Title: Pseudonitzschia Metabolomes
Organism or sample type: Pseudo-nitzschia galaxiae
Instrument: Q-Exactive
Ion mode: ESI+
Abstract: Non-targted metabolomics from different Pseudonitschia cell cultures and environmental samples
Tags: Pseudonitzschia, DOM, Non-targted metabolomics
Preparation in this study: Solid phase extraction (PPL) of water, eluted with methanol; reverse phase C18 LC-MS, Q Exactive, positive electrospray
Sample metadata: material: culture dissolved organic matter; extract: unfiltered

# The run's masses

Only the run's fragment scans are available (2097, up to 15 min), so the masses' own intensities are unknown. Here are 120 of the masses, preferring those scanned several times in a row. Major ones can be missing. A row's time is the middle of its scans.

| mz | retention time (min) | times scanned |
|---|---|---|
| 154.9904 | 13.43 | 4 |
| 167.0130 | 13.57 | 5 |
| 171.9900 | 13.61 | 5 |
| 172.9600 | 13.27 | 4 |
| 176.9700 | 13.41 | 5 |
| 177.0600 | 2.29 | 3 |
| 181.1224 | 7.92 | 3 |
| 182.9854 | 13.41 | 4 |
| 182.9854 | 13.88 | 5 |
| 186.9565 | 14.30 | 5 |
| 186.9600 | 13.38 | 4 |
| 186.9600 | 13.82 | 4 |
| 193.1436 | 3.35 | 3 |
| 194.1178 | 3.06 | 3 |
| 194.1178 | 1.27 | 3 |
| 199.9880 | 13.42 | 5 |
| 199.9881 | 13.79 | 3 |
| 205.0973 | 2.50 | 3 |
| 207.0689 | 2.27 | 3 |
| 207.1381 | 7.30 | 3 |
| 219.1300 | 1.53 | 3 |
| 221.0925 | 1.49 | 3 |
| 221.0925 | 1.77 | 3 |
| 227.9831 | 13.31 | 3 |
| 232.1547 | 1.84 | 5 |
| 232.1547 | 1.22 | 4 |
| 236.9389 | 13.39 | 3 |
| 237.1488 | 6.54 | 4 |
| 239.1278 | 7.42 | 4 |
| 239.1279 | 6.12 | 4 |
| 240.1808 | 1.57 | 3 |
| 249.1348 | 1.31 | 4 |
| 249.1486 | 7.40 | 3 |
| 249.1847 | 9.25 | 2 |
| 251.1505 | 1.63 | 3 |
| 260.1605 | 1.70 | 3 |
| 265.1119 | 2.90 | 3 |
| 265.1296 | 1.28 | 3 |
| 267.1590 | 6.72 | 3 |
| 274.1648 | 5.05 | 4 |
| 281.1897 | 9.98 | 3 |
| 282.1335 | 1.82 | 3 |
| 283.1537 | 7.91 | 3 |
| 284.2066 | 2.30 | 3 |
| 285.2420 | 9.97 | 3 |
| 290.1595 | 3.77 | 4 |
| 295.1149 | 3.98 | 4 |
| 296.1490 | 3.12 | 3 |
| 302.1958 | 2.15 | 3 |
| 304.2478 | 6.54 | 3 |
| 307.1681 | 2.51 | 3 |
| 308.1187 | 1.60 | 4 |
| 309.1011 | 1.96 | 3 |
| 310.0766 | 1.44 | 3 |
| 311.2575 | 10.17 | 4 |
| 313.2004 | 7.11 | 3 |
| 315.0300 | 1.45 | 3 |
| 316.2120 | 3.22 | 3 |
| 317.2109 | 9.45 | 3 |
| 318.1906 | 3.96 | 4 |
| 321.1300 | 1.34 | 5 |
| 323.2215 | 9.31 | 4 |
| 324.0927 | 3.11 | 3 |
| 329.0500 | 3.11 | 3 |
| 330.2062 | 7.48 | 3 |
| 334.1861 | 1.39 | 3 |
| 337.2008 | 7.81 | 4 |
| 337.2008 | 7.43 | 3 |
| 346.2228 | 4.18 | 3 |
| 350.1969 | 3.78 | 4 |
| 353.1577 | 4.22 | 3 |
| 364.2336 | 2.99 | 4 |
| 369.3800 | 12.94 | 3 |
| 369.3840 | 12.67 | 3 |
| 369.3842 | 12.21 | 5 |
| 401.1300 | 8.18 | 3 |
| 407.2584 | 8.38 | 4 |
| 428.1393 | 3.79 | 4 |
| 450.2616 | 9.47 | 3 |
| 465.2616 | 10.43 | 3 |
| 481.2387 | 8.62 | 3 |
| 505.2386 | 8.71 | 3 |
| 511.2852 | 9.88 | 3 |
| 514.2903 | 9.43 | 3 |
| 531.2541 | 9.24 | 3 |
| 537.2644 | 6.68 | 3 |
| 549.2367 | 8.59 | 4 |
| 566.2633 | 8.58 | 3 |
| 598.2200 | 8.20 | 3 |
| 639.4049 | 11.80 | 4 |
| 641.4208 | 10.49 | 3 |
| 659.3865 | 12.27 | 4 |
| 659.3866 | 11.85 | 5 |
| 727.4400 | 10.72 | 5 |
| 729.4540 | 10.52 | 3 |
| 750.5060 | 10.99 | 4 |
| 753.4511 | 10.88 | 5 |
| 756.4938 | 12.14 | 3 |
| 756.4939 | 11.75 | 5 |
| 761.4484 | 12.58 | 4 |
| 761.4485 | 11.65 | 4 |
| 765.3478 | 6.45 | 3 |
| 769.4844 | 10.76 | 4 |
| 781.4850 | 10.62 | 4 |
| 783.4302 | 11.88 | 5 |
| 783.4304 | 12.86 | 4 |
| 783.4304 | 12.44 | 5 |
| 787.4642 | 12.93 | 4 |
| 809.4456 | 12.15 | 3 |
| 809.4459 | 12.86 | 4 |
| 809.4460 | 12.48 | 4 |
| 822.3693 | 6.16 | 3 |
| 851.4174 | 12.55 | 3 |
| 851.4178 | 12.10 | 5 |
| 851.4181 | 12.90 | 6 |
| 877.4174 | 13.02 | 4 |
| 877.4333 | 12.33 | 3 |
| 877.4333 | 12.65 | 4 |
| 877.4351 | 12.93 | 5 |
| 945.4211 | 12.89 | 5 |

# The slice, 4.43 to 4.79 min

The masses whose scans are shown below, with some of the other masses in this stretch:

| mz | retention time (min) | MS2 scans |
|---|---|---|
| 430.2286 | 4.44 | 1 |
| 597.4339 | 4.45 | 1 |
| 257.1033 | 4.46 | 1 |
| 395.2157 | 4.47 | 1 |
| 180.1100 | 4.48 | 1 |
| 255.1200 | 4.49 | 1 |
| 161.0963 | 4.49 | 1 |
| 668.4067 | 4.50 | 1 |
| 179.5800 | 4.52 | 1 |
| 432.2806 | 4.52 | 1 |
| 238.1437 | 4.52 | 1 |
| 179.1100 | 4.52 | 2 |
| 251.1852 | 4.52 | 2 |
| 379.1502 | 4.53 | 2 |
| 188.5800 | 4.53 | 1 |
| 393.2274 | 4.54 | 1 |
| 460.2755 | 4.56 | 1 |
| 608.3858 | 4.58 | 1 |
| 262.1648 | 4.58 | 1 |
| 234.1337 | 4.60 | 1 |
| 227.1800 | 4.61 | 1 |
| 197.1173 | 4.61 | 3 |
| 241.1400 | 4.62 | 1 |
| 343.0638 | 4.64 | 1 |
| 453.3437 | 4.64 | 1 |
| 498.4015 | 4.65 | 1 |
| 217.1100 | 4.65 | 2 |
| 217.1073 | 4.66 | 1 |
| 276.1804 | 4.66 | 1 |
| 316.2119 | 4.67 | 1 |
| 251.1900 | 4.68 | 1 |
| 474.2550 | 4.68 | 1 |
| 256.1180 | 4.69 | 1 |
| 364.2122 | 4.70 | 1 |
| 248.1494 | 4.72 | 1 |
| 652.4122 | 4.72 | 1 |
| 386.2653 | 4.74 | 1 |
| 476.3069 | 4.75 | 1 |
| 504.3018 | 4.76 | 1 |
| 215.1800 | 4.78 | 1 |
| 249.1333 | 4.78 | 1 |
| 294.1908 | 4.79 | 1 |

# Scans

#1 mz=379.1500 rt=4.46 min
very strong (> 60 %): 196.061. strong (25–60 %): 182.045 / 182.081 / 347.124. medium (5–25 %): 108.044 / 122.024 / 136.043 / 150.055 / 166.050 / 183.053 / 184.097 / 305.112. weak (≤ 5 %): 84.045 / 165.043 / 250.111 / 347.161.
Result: Likely formula C18H22N2O7 ([M+H]+, ion C18H23N2O7+). Estimated probability 0.79.
Peaks:
- 347.124: C17H19N2O6+ loss of CH4O
- 305.112: C15H17N2O5+ loss of C3H6O2
- 196.061: C9H10NO4+
- 184.097: C9H14NO3+
- 183.053: C8H9NO4+•
- 182.081: C9H12NO3+
- 182.045: C8H8NO4+
- 166.050: C8H8NO3+
- 150.055: C8H8NO2+
- 122.024: C6H4NO2+
- 108.044: C6H6NO+

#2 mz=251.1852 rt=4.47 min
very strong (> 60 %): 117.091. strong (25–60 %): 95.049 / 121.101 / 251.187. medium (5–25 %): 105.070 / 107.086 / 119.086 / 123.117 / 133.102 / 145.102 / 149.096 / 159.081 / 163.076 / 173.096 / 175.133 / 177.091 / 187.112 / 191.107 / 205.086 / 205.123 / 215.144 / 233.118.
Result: Likely formula C12H26O5 ([M+H]+, ion C12H27O5+). Estimated probability 0.96. Class: Organooxygen compounds.
Peaks:
- 251.187: C12H27O5+ (precursor)
- 175.133: C9H19O3+ loss of C3H8O2
- 149.096: C10H13O+
- 133.102: C10H13+
- 123.117: C9H15+
- 121.101: C9H13+
- 119.086: C9H11+
- 117.091: C6H13O2+
- 107.086: C8H11+
- 105.070: C8H9+
- 95.049: C6H7O+

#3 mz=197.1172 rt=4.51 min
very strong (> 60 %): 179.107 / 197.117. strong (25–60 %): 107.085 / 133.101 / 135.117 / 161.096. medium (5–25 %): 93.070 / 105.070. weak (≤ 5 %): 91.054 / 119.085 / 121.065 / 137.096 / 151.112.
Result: [M+H]+, C11H16O3, CC1(C)CC(O)CC2(C)OC(=O)C=C12, Loliolide [level 2] Isomers are not excluded.
Peaks:
- 197.117: C11H17O3+ (precursor)
- 179.107: C11H15O2+ loss of H2O
- 161.096: C11H13O+ loss of 2 H2O
- 151.112: C10H15O+ loss of CH2O2
- 137.096: C9H13O+ loss of C2H4O2
- 135.117: C10H15+ loss of CH2O3
- 133.101: C10H13+ loss of CH2O2 + H2O
- 121.065: C8H9O+ loss of C3H8O2
- 119.085: C9H11+ loss of C2H6O3
- 107.085: C8H11+ loss of C3H6O3
- 105.070: C8H9+ loss of C3H8O3
- 93.070: C7H9+
- 91.054: C7H7+

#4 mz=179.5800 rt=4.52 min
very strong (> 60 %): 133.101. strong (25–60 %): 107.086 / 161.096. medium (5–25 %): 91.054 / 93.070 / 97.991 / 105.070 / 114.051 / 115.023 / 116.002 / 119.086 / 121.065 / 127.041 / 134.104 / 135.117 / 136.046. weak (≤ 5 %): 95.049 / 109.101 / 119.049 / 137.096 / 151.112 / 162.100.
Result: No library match. Formula: undetermined.

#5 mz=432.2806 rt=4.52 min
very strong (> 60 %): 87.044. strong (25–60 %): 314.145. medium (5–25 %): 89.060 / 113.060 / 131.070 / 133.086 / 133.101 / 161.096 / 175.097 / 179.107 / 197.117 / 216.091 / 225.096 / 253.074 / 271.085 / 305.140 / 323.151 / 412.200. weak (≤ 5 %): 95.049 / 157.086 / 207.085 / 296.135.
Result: [M+NH4]+ of C18H38O10; probably Nonaethylene glycol, OCCOCCOCCOCCOCCOCCOCCOCCOCCO or a near isomer. Estimated probability 0.71.
Ranked candidates for C18H38O10 [M+NH4]+:
- 0.13 Nonaethylene glycol, OCCOCCOCCOCCOCCOCCOCCOCCOCCO
- 0.87 other
Peaks:
- 225.096: C8H17O7+
- 197.117: C11H17O3+
- 179.107: C11H15O2+
- 175.097: C8H15O4+
- 161.096: C11H13O+
- 157.086: C8H13O3+
- 133.101: C10H13+
- 133.086: C6H13O3+
- 131.070: C6H11O3+
- 113.060: C6H9O2+
- 89.060: C4H9O2+
- 87.044: C4H7O2+

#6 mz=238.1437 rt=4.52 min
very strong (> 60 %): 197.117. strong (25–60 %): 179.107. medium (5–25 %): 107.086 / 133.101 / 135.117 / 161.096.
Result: Ion formula C13H20NO3+; adduct and structure open. Estimated probability 0.91.
Peaks:
- 197.117: C11H17O3+ loss of C2H3N
- 179.107: C11H15O2+ loss of C2H5NO
- 161.096: C11H13O+ loss of C2H7NO2
- 135.117: C10H15+
- 133.101: C10H13+
- 107.086: C8H11+

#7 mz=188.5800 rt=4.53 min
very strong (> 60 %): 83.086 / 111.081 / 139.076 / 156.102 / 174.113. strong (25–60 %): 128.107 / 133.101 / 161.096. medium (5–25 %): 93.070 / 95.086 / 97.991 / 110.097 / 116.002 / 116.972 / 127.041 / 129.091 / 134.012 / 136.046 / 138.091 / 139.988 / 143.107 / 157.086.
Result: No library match. Formula: undetermined.

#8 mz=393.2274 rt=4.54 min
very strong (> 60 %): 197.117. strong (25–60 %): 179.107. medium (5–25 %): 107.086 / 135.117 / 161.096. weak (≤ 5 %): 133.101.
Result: Ion formula C22H33O6+; adduct and structure open. Estimated probability 1.00.
Peaks:
- 197.117: C11H17O3+
- 179.107: C11H15O2+
- 161.096: C11H13O+
- 135.117: C10H15+
- 133.101: C10H13+
- 107.086: C8H11+

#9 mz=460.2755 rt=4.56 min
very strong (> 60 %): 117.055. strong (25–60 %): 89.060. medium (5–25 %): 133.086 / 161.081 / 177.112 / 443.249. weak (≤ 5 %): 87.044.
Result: [M+NH4]+ of C19H38O11, probably COC(=O)COCCOCCOCCOCCOCCOCCOCCOCCO. Estimated probability 0.74.
Ranked candidates for C19H38O11 [M+NH4]+:
- 0.74 COC(=O)COCCOCCOCCOCCOCCOCCOCCOCCO
- 0.05 O=C(O)CCOCCOCCOCCOCCOCCOCCOCCOCCO
- 0.21 other
Peaks:
- 443.249: C19H39O11+ loss of NH3
- 177.112: C8H17O4+
- 161.081: C7H13O4+
- 133.086: C6H13O3+
- 117.055: C5H9O3+
- 89.060: C4H9O2+

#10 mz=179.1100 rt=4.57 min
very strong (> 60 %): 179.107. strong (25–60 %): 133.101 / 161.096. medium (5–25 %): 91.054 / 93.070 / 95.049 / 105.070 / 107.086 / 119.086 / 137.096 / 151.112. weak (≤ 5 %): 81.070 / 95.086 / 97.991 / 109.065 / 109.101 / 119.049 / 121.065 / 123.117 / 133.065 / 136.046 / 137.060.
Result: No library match. Formula: undetermined.

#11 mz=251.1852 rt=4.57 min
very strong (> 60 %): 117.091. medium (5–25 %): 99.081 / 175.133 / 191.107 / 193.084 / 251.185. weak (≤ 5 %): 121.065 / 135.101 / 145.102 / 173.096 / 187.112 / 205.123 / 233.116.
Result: Likely formula C12H26O5 ([M+H]+, ion C12H27O5+). Estimated probability 0.99. Class: Organooxygen compounds.
Ranked candidates for C12H26O5 [M+H]+:
- 0.16 Tetrapropylene glycol, CC(O)COC(C)COC(C)COC(C)CO
- 0.07 3-[3-[3-(3-hydroxypropoxy)propoxy]propoxy]propan-1-ol, OCCCOCCCOCCCOCCCO
- 0.06 CC(O)COC(C)COCC(C)OCC(C)O
- 0.04 CC(O)COCC(C)OC(C)COCC(C)O
- 0.67 other
Peaks:
- 251.185: C12H27O5+ (precursor)
- 175.133: C9H19O3+ loss of C3H8O2
- 135.101: C6H15O3+
- 117.091: C6H13O2+
- 99.081: C6H11O+

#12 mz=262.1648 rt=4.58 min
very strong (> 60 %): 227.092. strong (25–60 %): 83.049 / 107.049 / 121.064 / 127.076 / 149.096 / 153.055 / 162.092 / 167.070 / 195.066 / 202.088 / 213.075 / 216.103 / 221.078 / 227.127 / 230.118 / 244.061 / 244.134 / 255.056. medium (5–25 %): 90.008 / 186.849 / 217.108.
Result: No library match. Formula: undetermined. Mass differences fit H2O + NH3 to 227.127, C2H7N to 217.108. Small ions: 127.076 C7H11O2+, 83.049 C5H7O+.

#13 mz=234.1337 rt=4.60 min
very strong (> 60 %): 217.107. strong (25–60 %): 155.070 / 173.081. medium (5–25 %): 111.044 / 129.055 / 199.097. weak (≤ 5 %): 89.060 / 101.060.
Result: Ion formula C10H20NO5+; adduct and structure open. Estimated probability 1.00.
Peaks:
- 217.107: C10H17O5+ loss of NH3
- 199.097: C10H15O4+ loss of H2O + NH3
- 173.081: C8H13O4+ loss of C2H7NO
- 155.070: C8H11O3+
- 129.055: C6H9O3+
- 111.044: C6H7O2+

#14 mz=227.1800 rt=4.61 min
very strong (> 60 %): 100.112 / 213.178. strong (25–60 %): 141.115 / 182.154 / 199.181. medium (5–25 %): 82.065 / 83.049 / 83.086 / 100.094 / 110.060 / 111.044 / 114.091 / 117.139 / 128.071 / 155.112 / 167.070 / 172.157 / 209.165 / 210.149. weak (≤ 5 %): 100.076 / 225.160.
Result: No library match. Formula: undetermined. Small ions: 83.086 C6H11+.

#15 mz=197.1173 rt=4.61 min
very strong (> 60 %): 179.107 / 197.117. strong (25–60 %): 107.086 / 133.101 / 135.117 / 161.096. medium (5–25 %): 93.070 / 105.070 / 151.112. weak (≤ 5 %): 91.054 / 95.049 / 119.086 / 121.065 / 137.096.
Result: Neutral formula C11H16O3 ([M+H]+); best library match Loliolide, SMILES CC1(C)CC(O)CC2(C)OC(=O)C=C12.
Peaks:
- 197.117: C11H17O3+ (precursor)
- 179.107: C11H15O2+ loss of H2O
- 161.096: C11H13O+ loss of 2 H2O
- 151.112: C10H15O+ loss of CH2O2
- 137.096: C9H13O+ loss of C2H4O2
- 135.117: C10H15+ loss of CH2O3
- 133.101: C10H13+ loss of CH2O2 + H2O
- 121.065: C8H9O+ loss of C3H8O2
- 119.086: C9H11+ loss of C2H6O3
- 107.086: C8H11+ loss of C3H6O3
- 105.070: C8H9+ loss of C3H8O3
- 95.049: C6H7O+
- 93.070: C7H9+
- 91.054: C7H7+

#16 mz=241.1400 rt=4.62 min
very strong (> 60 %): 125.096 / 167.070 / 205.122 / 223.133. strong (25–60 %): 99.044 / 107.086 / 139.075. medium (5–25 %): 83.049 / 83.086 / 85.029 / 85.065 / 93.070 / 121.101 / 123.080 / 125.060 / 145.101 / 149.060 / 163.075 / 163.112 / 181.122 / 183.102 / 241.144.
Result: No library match. Formula: undetermined. Small ions: 85.065 C5H9O+, 83.086 C6H11+.

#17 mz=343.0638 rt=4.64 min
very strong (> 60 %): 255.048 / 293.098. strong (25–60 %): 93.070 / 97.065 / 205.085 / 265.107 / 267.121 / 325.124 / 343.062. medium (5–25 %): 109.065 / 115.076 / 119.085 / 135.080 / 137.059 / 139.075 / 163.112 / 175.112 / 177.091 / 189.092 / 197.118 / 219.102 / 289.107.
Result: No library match. Formula: undetermined. Small ions: 119.085 C9H11+, 115.076 C6H11O2+, 109.065 C7H9O+, 97.065 C6H9O+, 93.070 C7H9+.

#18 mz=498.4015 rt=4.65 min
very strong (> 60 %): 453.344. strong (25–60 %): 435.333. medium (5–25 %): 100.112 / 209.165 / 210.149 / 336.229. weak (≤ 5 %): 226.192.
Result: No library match. Formula: undetermined. Mass differences fit C2H7N to 453.344. Small ions: 100.112 C6H14N+.

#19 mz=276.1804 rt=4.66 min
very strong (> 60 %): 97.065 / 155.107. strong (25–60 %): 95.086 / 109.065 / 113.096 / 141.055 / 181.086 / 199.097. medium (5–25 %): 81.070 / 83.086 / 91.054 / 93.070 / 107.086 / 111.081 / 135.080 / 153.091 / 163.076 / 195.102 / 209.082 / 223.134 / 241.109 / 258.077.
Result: Likely formula C13H22O5 ([M+NH4]+, ion C13H26NO5+). Estimated probability 0.92.
Peaks:
- 223.134: C13H19O3+ loss of 2 H2O + NH3
- 199.097: C10H15O4+
- 195.102: C11H15O3+
- 181.086: C10H13O3+
- 163.076: C10H11O2+
- 155.107: C9H15O2+
- 141.055: C7H9O3+
- 135.080: C9H11O+
- 113.096: C7H13O+
- 111.081: C7H11O+
- 109.065: C7H9O+
- 107.086: C8H11+
- 97.065: C6H9O+
- 95.086: C7H11+
- 93.070: C7H9+
- 91.054: C7H7+
- 83.086: C6H11+
- 81.070: C6H9+

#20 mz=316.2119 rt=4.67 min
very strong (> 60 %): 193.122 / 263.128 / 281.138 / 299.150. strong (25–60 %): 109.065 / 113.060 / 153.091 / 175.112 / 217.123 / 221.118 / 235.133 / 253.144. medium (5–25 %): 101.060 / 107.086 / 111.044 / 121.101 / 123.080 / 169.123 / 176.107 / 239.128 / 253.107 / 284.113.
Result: Ion formula probably C16H30NO5+. This ion alone may not settle the call. Estimated probability 0.65.
Peaks:
- 253.144: C14H21O4+
- 239.128: C13H19O4+
- 235.133: C14H19O3+
- 221.118: C13H17O3+
- 217.123: C14H17O2+
- 169.123: C10H17O2+
- 153.091: C9H13O2+
- 123.080: C8H11O+
- 121.101: C9H13+
- 113.060: C6H9O2+
- 111.044: C6H7O2+
- 109.065: C7H9O+
- 107.086: C8H11+
- 101.060: C5H9O2+

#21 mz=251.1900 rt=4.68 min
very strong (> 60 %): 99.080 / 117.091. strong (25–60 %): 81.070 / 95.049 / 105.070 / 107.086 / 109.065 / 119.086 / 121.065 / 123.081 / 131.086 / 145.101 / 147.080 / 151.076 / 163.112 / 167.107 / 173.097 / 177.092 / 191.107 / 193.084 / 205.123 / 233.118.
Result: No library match. Formula: undetermined.

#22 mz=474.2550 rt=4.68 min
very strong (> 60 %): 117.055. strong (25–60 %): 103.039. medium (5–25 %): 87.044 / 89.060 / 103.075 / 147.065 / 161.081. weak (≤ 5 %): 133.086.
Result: [M+NH4]+ of C19H36O12, probably COC(=O)COCCOCCOCCOCCOCCOCCOCCOCC(=O)O. Estimated probability 0.72. Class: Carboxylic acids and derivatives.
Ranked candidates for C19H36O12 [M+NH4]+:
- 0.72 COC(=O)COCCOCCOCCOCCOCCOCCOCCOCC(=O)O
- 0.28 other
Peaks:
- 161.081: C7H13O4+
- 147.065: C6H11O4+
- 133.086: C6H13O3+
- 117.055: C5H9O3+
- 103.075: C5H11O2+
- 103.039: C4H7O3+
- 89.060: C4H9O2+
- 87.044: C4H7O2+

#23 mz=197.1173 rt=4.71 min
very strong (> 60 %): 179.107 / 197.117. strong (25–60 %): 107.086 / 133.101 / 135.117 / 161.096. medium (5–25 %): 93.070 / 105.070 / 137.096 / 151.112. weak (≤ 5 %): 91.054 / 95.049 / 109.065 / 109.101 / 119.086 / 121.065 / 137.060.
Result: [M+H]+ of Loliolide (C11H16O3); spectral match. CC1(C)CC(O)CC2(C)OC(=O)C=C12. (Organoheterocyclic compounds > Benzofurans).
Peaks:
- 197.117: C11H17O3+ (precursor)
- 179.107: C11H15O2+ loss of H2O
- 161.096: C11H13O+ loss of 2 H2O
- 151.112: C10H15O+ loss of CH2O2
- 137.096: C9H13O+ loss of C2H4O2
- 137.060: C8H9O2+ loss of C3H8O
- 135.117: C10H15+ loss of CH2O3
- 133.101: C10H13+ loss of CH2O2 + H2O
- 121.065: C8H9O+ loss of C3H8O2
- 119.086: C9H11+ loss of C2H6O3
- 109.101: C8H13+ loss of C3H4O3
- 109.065: C7H9O+ loss of C4H8O2
- 107.086: C8H11+ loss of C3H6O3
- 105.070: C8H9+ loss of C3H8O3
- 95.049: C6H7O+
- 93.070: C7H9+
- 91.054: C7H7+

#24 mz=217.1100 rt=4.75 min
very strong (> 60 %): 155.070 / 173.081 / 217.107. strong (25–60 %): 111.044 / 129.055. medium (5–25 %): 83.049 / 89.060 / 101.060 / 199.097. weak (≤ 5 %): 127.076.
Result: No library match. Formula: undetermined. Small ions: 83.049 C5H7O+.

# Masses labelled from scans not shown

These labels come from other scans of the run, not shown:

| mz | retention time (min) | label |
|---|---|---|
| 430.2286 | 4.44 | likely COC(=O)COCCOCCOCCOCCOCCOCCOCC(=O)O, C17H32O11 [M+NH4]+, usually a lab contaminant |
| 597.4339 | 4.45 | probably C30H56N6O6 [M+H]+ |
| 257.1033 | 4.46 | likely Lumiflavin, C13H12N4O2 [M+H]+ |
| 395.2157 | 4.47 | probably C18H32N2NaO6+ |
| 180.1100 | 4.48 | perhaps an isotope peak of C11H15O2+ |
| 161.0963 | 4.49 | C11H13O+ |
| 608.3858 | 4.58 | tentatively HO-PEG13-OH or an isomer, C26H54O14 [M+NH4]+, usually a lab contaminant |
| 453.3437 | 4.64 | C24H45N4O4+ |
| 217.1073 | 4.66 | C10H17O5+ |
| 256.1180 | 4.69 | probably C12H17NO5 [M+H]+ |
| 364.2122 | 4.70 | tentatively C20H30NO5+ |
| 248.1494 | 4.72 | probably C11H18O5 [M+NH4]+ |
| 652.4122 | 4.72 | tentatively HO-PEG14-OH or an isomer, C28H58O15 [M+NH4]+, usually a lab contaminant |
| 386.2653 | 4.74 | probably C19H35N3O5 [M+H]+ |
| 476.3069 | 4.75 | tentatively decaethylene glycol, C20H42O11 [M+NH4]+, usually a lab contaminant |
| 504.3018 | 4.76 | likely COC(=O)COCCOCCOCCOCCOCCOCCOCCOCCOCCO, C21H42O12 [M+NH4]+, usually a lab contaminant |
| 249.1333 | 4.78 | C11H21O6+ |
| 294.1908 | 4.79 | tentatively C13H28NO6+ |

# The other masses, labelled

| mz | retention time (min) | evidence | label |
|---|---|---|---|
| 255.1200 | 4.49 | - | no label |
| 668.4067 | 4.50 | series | probably a PEG-type polymer or detergent, in a series 44.026 Da apart in neutral mass |
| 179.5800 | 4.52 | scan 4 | no label |
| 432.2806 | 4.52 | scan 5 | likely Nonaethylene glycol or an isomer, C18H38O10 [M+NH4]+, usually a lab contaminant |
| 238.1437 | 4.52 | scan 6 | C13H20NO3+ |
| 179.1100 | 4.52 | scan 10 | no label |
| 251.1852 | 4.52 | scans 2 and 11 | probably C12H26O5 [M+H]+ |
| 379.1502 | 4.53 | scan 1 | probably C18H22N2O7 [M+H]+ |
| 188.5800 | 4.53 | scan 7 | no label |
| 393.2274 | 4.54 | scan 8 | C22H33O6+ |
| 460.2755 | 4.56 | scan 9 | likely COC(=O)COCCOCCOCCOCCOCCOCCOCCOCCO, C19H38O11 [M+NH4]+, usually a lab contaminant |
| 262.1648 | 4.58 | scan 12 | no label |
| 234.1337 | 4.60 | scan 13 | C10H20NO5+ |
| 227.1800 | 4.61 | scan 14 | no label |
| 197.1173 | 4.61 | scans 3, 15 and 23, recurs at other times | putatively Loliolide, C11H16O3 [M+H]+ (perhaps background, or a peak's tail) |
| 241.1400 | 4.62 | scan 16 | no label |
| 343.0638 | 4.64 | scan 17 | no label |
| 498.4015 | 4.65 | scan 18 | no label |
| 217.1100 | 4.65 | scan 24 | no label |
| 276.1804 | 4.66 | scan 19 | probably C13H22O5 [M+NH4]+ |
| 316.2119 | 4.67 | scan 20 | tentatively C16H30NO5+ |
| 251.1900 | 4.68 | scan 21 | no label |
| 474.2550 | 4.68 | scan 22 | likely COC(=O)COCCOCCOCCOCCOCCOCCOCCOCC(=O)O, C19H36O12 [M+NH4]+, usually a lab contaminant |
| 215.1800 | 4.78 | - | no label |